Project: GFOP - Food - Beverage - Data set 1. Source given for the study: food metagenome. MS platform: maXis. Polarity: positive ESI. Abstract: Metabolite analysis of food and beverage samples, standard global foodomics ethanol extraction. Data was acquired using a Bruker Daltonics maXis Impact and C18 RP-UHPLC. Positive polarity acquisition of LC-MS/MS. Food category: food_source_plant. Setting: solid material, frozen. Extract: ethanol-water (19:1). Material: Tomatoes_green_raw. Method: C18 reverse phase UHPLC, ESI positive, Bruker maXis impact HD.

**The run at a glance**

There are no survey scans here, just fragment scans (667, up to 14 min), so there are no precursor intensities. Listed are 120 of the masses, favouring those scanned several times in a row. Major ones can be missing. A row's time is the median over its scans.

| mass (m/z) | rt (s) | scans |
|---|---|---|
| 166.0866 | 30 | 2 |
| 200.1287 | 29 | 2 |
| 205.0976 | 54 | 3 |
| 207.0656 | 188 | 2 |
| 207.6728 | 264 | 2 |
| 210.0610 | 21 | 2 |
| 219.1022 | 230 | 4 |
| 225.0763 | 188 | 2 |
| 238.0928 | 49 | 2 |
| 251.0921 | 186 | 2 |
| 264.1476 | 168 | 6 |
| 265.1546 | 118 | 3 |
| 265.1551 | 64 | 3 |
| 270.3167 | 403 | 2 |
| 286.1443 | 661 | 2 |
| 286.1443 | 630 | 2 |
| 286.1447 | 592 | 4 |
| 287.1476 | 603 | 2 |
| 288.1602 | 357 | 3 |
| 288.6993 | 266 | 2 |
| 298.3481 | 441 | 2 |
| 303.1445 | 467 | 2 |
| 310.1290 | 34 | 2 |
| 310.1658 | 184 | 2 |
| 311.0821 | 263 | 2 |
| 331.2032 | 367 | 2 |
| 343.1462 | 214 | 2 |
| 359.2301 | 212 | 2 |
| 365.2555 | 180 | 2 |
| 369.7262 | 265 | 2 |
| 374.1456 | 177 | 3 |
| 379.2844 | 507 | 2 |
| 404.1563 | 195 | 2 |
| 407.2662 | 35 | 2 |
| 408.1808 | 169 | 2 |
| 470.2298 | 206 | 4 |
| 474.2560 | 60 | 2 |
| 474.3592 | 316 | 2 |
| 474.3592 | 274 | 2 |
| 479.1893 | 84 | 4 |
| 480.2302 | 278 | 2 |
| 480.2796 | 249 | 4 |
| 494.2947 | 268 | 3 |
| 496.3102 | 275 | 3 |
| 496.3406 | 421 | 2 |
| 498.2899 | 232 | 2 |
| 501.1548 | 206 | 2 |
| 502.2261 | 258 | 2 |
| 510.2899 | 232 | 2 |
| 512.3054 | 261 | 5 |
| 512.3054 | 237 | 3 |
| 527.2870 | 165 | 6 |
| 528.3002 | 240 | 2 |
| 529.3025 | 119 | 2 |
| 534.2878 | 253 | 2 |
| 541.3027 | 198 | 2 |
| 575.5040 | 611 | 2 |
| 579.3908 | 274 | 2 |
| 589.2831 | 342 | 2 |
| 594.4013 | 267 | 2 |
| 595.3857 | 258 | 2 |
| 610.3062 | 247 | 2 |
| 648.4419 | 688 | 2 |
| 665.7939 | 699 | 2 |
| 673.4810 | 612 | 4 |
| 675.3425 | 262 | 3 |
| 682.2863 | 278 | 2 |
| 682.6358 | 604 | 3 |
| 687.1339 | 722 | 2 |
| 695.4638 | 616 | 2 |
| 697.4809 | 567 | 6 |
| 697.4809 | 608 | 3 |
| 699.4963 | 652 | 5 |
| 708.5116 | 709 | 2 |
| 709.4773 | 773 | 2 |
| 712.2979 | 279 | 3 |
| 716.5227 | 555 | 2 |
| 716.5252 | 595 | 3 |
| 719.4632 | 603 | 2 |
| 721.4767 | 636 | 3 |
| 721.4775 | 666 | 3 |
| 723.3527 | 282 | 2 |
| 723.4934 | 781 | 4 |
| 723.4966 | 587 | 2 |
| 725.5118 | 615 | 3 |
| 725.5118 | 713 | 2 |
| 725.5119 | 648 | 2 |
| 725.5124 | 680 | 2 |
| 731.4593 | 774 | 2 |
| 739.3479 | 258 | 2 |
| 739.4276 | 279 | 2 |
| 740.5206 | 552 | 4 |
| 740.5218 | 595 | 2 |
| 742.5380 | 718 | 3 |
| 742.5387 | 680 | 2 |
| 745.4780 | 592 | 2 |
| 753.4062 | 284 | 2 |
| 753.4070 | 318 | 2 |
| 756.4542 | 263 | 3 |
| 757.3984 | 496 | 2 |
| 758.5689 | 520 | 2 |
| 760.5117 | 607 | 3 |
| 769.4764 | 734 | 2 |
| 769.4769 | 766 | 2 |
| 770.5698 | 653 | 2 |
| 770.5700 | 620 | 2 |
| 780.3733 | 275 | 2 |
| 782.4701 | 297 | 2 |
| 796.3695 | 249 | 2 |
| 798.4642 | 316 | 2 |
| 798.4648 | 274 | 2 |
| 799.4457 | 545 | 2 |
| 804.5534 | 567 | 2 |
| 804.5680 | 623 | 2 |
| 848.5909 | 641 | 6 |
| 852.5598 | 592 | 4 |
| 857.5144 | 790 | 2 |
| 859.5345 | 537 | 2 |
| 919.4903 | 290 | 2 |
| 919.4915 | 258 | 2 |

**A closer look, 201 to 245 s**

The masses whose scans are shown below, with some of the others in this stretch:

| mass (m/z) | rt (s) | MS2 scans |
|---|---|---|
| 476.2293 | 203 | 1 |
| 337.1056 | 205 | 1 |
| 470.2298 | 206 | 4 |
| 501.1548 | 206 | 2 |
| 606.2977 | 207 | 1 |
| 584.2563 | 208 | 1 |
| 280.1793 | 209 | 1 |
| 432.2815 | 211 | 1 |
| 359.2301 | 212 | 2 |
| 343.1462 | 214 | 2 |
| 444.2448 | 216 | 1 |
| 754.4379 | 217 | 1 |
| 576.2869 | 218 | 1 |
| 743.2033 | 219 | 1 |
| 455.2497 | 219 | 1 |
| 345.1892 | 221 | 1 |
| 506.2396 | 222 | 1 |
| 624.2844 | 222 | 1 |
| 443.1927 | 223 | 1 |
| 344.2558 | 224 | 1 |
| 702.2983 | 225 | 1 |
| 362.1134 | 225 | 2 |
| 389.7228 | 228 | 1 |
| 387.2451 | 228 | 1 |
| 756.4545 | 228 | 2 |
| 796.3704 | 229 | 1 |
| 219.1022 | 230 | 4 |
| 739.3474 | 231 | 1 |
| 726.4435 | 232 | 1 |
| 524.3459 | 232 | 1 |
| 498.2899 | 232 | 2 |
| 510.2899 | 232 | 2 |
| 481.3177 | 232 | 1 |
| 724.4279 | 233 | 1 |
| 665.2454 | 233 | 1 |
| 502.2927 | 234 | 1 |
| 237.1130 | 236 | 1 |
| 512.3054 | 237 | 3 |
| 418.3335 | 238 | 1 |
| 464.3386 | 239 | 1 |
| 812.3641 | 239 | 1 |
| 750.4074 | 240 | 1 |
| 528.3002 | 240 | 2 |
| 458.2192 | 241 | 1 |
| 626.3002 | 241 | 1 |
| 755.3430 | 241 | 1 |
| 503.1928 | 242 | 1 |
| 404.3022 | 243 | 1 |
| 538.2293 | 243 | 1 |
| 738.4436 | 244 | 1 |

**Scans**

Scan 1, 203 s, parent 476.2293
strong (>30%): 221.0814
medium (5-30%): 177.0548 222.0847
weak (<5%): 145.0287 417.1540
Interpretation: Tentative composition C25H34NO8+. Estimated probability 0.62.
Fragment ions:
177.0548 = C10H9O3+
221.0814 = C12H13O4+
417.1540 = C22H25O8+ (loss of C3H9N)

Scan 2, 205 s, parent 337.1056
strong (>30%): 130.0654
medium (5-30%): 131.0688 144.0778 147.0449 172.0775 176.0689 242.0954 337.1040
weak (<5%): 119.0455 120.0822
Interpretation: Ion formula C18H18NaO5+; adduct and structure open. Another ion of the same compound would help confirm this. Much of the strong signal is not assigned to this ion.

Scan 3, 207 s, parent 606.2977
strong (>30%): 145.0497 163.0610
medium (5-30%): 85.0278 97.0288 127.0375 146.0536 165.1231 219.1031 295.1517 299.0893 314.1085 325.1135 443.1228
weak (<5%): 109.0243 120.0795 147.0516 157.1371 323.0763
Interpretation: Likely formula C24H44O16 ([M+NH4]+, ion C24H48NO16+). Estimated probability 0.85.
Ranked candidates for C24H44O16 [M+NH4]+:
CC(C)(C)CCOC1OC(COC2OC(CO)C(O)C(O)C2O)C(O)C(OC2OC(CO)C(O)C(O)C2O)C1O: 0.08
CCCCCCOC1C(OCC(O)C(O)C(O)C(O)C=O)OC(COC2OC(CO)C(O)C(O)C2O)C(O)C1O: 0.08
CCOCC1OC(O)C(OCC)C(OCC)C1OC1OC(CO)C(OC2OC(CO)C(O)C(O)C2O)C(O)C1O: 0.04
other: 0.80
Fragment ions:
85.0278 = C4H5O2+
97.0288 = C5H5O2+
145.0497 = C6H9O4+
163.0610 = C6H11O5+
314.1085 = C10H20NO10+
323.0763 = C15H15O8+
325.1135 = C12H21O10+

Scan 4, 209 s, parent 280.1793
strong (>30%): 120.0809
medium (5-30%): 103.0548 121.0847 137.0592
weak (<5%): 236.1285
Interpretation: By mass alone: 120.0809 C8H10N+, 103.0548 C8H7+. No confident formula. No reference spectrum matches.

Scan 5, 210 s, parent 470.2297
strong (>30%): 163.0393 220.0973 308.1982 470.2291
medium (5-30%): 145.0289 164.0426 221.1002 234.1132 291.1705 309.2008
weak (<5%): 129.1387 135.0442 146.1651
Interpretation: Tentatively NCCCN(CCCCNC(=O)C=Cc1ccc(O)c(O)c1)C(=O)C=Cc1ccc(O)c(O)c1 or a related isomer (C25H31N3O6, [M+H]+). Estimated probability 0.52.
Fragment ions:
135.0442 = C8H7O2+
145.0289 = C9H5O2+
146.1651 = C7H20N3+
163.0393 = C9H7O3+
220.0973 = C12H14NO3+
234.1132 = C13H16NO3+
291.1705 = C16H23N2O3+
470.2291 = C25H32N3O6+ precursor

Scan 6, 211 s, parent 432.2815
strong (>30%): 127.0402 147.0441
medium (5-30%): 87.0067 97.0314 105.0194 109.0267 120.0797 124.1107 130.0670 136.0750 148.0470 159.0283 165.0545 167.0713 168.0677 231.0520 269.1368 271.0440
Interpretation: Likely Nonaethylene glycol, OCCOCCOCCOCCOCCOCCOCCOCCOCCO (C18H38O10, [M+NH4]+). Estimated probability 0.82. Class: Organooxygen compounds. A better scan would help confirm this.
Ranked candidates for C18H38O10 [M+NH4]+:
Nonaethylene glycol, OCCOCCOCCOCCOCCOCCOCCOCCOCCO: 0.82
other: 0.18
Fragment ions:
147.0441 = C9H7O2+
159.0283 = C6H7O5+
165.0545 = C9H9O3+

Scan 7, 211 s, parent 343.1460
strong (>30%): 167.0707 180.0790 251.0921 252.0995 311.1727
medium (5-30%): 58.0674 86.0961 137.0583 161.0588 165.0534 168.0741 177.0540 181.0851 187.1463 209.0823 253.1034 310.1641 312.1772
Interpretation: By mass alone: 86.0961 C5H12N+. No confident formula. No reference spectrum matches.

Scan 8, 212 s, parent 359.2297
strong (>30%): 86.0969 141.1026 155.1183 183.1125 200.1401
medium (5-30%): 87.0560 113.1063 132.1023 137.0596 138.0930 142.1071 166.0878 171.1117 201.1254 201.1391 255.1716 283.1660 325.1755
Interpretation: Likely formula C16H30N4O5 ([M+H]+, ion C16H31N4O5+). Estimated probability 0.99. Class: Polypeptides.
Fragment ions:
86.0969 = C5H12N+
87.0560 = C3H7N2O+
113.1063 = C6H13N2+
132.1023 = C6H14NO2+
137.0596 = C8H9O2+
141.1026 = C7H13N2O+
155.1183 = C8H15N2O+
183.1125 = C9H15N2O2+
200.1401 = C9H18N3O2+
201.1391 = C13H17N2+
283.1660 = C14H23N2O4+ (loss of C2H8N2O)

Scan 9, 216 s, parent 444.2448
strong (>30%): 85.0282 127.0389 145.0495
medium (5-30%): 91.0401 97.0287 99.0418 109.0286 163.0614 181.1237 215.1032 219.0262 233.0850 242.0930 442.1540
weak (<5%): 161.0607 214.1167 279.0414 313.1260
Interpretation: Likely formula C18H34O11 ([M+NH4]+, ion C18H38NO11+). Estimated probability 0.96. Class: Fatty Acyls.
Ranked candidates for C18H34O11 [M+NH4]+:
CCCCCCOC1OC(CO)C(OC2OC(CO)C(O)C(O)C2O)C(O)C1O: 0.25
CCCCCCOC1OC(COC2OC(CO)C(O)C(O)C2O)C(O)C(O)C1O: 0.04
other: 0.71
Fragment ions:
85.0282 = C4H5O2+
97.0287 = C5H5O2+
109.0286 = C6H5O2+
127.0389 = C6H7O3+
145.0495 = C6H9O4+
161.0607 = C10H9O2+

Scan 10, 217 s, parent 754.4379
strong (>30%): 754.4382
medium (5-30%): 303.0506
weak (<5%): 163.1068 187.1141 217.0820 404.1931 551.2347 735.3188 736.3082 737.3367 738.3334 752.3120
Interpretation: Tentative composition C39H64NO13+. Another ion of the same compound would help confirm this. Estimated probability 0.55.
Fragment ions:
303.0506 = C15H11O7+
404.1931 = C18H30NO9+
551.2347 = C27H37NO11+•
754.4382 = C39H64NO13+ precursor

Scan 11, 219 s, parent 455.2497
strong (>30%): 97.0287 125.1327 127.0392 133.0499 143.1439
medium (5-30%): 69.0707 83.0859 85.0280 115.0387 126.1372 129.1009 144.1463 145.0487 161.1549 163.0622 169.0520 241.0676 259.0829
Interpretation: Likely formula C20H38O11 ([M+H]+, ion C20H39O11+). Estimated probability 0.85. Class: Fatty Acyls.
Fragment ions:
69.0707 = C5H9+
83.0859 = C6H11+
85.0280 = C4H5O2+
97.0287 = C5H5O2+
115.0387 = C5H7O3+
125.1327 = C9H17+
127.0392 = C6H7O3+
133.0499 = C5H9O4+
143.1439 = C9H19O+
145.0487 = C6H9O4+

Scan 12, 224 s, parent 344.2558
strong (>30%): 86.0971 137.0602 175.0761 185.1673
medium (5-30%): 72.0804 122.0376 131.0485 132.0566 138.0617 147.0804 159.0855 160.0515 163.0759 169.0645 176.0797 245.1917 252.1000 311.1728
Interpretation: Likely formula C17H33N3O4 ([M+H]+, ion C17H34N3O4+). A better scan would help confirm this. Estimated probability 0.80.
Fragment ions:
72.0804 = C4H10N+
86.0971 = C5H12N+
131.0485 = C9H7O+
137.0602 = C8H9O2+
147.0804 = C10H11O+
163.0759 = C10H11O2+
169.0645 = C12H9O+
175.0761 = C11H11O2+

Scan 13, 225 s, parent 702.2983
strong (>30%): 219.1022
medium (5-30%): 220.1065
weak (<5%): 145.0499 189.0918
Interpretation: Tentatively COc1cc(C2c3cc(O)c(OC)cc3CC(CO)C2COC2OC(CO)C(O)C(O)C2OC2OC(CO)C(O)C(O)C2O)ccc1O or a related isomer (C32H44O16, [M+NH4]+). Estimated probability 0.53. Class: Lignan glycosides.
Ranked candidates for C32H44O16 [M+NH4]+:
COc1cc(C2c3cc(O)c(OC)cc3CC(CO)C2COC2OC(CO)C(O)C(O)C2OC2OC(CO)C(O)C(O)C2O)ccc1O: 0.13
Clemastanin B, COc1cc(CC2COC(c3ccc(OC4OC(CO)C(O)C(O)C4O)c(OC)c3)C2CO)ccc1OC1OC(CO)C(O)C(O)C1O: 0.08
other: 0.79
Fragment ions:
145.0499 = C6H9O4+
219.1022 = C13H15O3+

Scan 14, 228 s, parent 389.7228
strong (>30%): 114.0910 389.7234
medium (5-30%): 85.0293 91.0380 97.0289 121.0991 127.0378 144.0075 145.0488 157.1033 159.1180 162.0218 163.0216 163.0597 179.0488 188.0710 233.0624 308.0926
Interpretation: By mass alone: 97.0289 C5H5O2+. No confident formula. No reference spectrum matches.

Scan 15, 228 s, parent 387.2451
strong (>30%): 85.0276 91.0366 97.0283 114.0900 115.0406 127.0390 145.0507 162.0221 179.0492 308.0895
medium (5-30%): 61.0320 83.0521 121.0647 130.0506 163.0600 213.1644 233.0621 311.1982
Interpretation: By mass alone: 145.0507 C7H5N4+, 127.0390 C6H7O3+, 121.0647 C8H9O+, 97.0283 C5H5O2+. No confident formula. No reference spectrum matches.

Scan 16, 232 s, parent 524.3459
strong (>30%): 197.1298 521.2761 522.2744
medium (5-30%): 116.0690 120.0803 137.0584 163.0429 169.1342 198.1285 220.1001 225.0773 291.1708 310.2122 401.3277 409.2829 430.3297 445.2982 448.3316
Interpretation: Ion formula C26H46N5O6+; adduct and structure open. A better scan would help confirm this.

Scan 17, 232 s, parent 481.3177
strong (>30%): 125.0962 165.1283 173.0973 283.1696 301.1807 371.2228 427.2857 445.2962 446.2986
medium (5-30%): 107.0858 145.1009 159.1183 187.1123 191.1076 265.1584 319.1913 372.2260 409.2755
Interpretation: Likely Ecdysterone, CC(C)(O)CCC(O)C(C)(O)C1CCC2(O)C3=CC(=O)C4CC(O)C(O)CC4(C)C3CCC12C or a close isomer (C27H44O7, [M+H]+). Estimated probability 0.74. Class: Steroids and steroid derivatives.
Fragment ions:
107.0858 = C8H11+
125.0962 = C8H13O+
145.1009 = C11H13+
165.1283 = C11H17O+
187.1123 = C13H15O+
191.1076 = C12H15O2+
319.1913 = C19H27O4+
409.2755 = C27H37O3+
427.2857 = C27H39O4+ (loss of 3 H2O)
445.2962 = C27H41O5+ (loss of 2 H2O)

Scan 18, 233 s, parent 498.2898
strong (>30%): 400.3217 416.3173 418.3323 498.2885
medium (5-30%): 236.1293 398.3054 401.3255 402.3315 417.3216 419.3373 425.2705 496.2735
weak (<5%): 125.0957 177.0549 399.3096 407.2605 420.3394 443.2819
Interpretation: Mass differences fit SO3 to 418.3323. Candidate ion formulas, none certain: C26H44NO6S+, score 0.59. Assuming C26H44NO6S+: peaks explained: 425.2705 C24H41O4S+, 418.3323 C26H44NO3+, 416.3173 C26H42NO3+, 400.3217 C26H42NO2+, 398.3054 C26H40NO2+, 177.0549 C10H9O3+, 125.0957 C8H13O+. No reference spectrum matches.

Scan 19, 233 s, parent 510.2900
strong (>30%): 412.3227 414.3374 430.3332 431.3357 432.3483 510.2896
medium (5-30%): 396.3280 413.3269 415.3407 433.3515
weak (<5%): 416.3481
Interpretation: Mass differences fit SO3 to 430.3332. Candidate ion formulas, none certain: C27H44NO6S+, score 0.28. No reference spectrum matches.

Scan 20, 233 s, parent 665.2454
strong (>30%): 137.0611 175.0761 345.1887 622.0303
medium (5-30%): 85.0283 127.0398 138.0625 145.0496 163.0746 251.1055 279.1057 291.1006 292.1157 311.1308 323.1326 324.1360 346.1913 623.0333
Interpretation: Ion formula C32H41O15+; adduct and structure open.

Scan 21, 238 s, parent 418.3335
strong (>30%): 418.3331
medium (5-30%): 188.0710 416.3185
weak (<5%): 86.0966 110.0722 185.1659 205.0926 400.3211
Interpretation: Mass differences fit H2O to 400.3211. By mass alone: 86.0966 C5H12N+. No confident formula. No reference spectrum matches.

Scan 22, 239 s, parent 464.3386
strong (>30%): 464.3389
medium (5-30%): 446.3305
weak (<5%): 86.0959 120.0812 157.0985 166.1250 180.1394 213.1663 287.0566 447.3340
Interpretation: Tentative composition C27H46NO5+.

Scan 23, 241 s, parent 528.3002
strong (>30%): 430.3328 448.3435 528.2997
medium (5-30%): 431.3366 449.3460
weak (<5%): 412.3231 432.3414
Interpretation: Likely formula C27H45NO7S ([M+H]+, ion C27H46NO7S+). Estimated probability 0.86. Class: Steroids and steroid derivatives.
Fragment ions:
412.3231 = C24H46NO2S+
430.3328 = C27H44NO3+ (loss of H2O4S)
448.3435 = C27H46NO4+ (loss of SO3)
528.2997 = C27H46NO7S+ precursor

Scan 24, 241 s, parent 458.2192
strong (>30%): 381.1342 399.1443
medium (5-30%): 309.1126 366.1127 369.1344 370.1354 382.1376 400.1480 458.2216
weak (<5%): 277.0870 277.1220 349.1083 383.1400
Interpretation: Mass differences fit C3H9N to 399.1443. No confident formula. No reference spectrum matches.

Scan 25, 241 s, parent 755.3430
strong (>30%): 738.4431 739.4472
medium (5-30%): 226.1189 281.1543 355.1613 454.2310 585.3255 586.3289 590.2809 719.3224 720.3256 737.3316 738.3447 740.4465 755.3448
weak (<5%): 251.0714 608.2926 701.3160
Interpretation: Mass differences fit H2O to 737.3316, 2 H2O to 719.3224. No confident formula. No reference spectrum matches.

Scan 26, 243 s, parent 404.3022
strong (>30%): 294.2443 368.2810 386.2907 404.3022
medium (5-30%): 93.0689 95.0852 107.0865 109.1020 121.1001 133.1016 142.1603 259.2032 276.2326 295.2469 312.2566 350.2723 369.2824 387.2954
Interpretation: Mass differences fit H2O to 386.2907, 2 H2O to 368.2810. By mass alone: 133.1016 C10H13+, 95.0852 C7H11+. No confident formula. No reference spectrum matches.

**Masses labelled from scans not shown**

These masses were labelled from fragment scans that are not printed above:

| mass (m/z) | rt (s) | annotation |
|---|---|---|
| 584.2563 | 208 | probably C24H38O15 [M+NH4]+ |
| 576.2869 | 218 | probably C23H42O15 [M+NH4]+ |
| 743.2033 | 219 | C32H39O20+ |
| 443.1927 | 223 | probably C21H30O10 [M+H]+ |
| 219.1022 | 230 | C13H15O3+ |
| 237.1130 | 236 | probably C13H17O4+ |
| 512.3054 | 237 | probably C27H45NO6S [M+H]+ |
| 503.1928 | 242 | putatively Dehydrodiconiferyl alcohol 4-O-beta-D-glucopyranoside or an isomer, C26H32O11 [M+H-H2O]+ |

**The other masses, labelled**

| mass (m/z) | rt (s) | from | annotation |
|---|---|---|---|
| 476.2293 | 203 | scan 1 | tentatively C25H34NO8+ |
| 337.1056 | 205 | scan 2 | probably C18H18NaO5+ (the spectrum may be mixed) |
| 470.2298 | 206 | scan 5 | tentatively NCCCN(CCCCNC(=O)C=Cc1ccc(O)c(O)c1)C(=O)C=Cc1ccc(O)c(O)c1 or an isomer, C25H31N3O6 [M+H]+ |
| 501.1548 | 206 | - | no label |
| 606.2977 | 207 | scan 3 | probably C24H44O16 [M+NH4]+ |
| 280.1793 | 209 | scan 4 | no label |
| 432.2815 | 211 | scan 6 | likely Nonaethylene glycol, C18H38O10 [M+NH4]+, usually a lab contaminant |
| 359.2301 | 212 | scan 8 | probably C16H30N4O5 [M+H]+ |
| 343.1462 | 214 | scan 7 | no label |
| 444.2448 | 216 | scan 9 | probably C18H34O11 [M+NH4]+ |
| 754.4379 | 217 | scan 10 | tentatively C39H64NO13+ |
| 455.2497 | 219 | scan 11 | probably C20H38O11 [M+H]+ |
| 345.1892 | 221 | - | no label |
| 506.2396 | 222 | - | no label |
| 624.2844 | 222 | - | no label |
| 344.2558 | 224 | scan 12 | probably C17H33N3O4 [M+H]+ |
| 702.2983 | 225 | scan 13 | tentatively COc1cc(C2c3cc(O)c(OC)cc3CC(CO)C2COC2OC(CO)C(O)C(O)C2OC2OC(CO)C(O)C(O)C2O)ccc1O or an isomer, C32H44O16 [M+NH4]+ |
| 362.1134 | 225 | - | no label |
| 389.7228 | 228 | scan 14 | no label |
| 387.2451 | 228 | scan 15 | no label |
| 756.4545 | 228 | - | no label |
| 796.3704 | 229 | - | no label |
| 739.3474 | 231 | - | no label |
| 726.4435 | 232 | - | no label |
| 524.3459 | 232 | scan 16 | probably C26H46N5O6+ |
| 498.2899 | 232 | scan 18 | no label |
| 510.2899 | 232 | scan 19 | no label |
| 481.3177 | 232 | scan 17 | likely Ecdysterone or an isomer, C27H44O7 [M+H]+ |
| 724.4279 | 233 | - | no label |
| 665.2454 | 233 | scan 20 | probably C32H41O15+ |
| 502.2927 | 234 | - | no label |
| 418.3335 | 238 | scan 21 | no label |
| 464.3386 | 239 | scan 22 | tentatively C27H46NO5+ |
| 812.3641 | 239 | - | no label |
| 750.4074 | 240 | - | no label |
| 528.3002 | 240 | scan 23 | probably C27H45NO7S [M+H]+ |
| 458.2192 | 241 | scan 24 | no label |
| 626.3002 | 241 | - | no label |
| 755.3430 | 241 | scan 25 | no label |
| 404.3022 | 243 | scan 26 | no label |
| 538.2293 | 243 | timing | probably [M+NH4]+ of the molecule that gives 503.1928 (C26H32O11) |
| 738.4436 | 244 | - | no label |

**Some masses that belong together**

- At 242 s, 2 masses probably come from one molecule, putatively Dehydrodiconiferyl alcohol 4-O-beta-D-glucopyranoside or an isomer (C26H32O11): 503.1928 [M+H-H2O]+ and 538.2293 [M+NH4]+.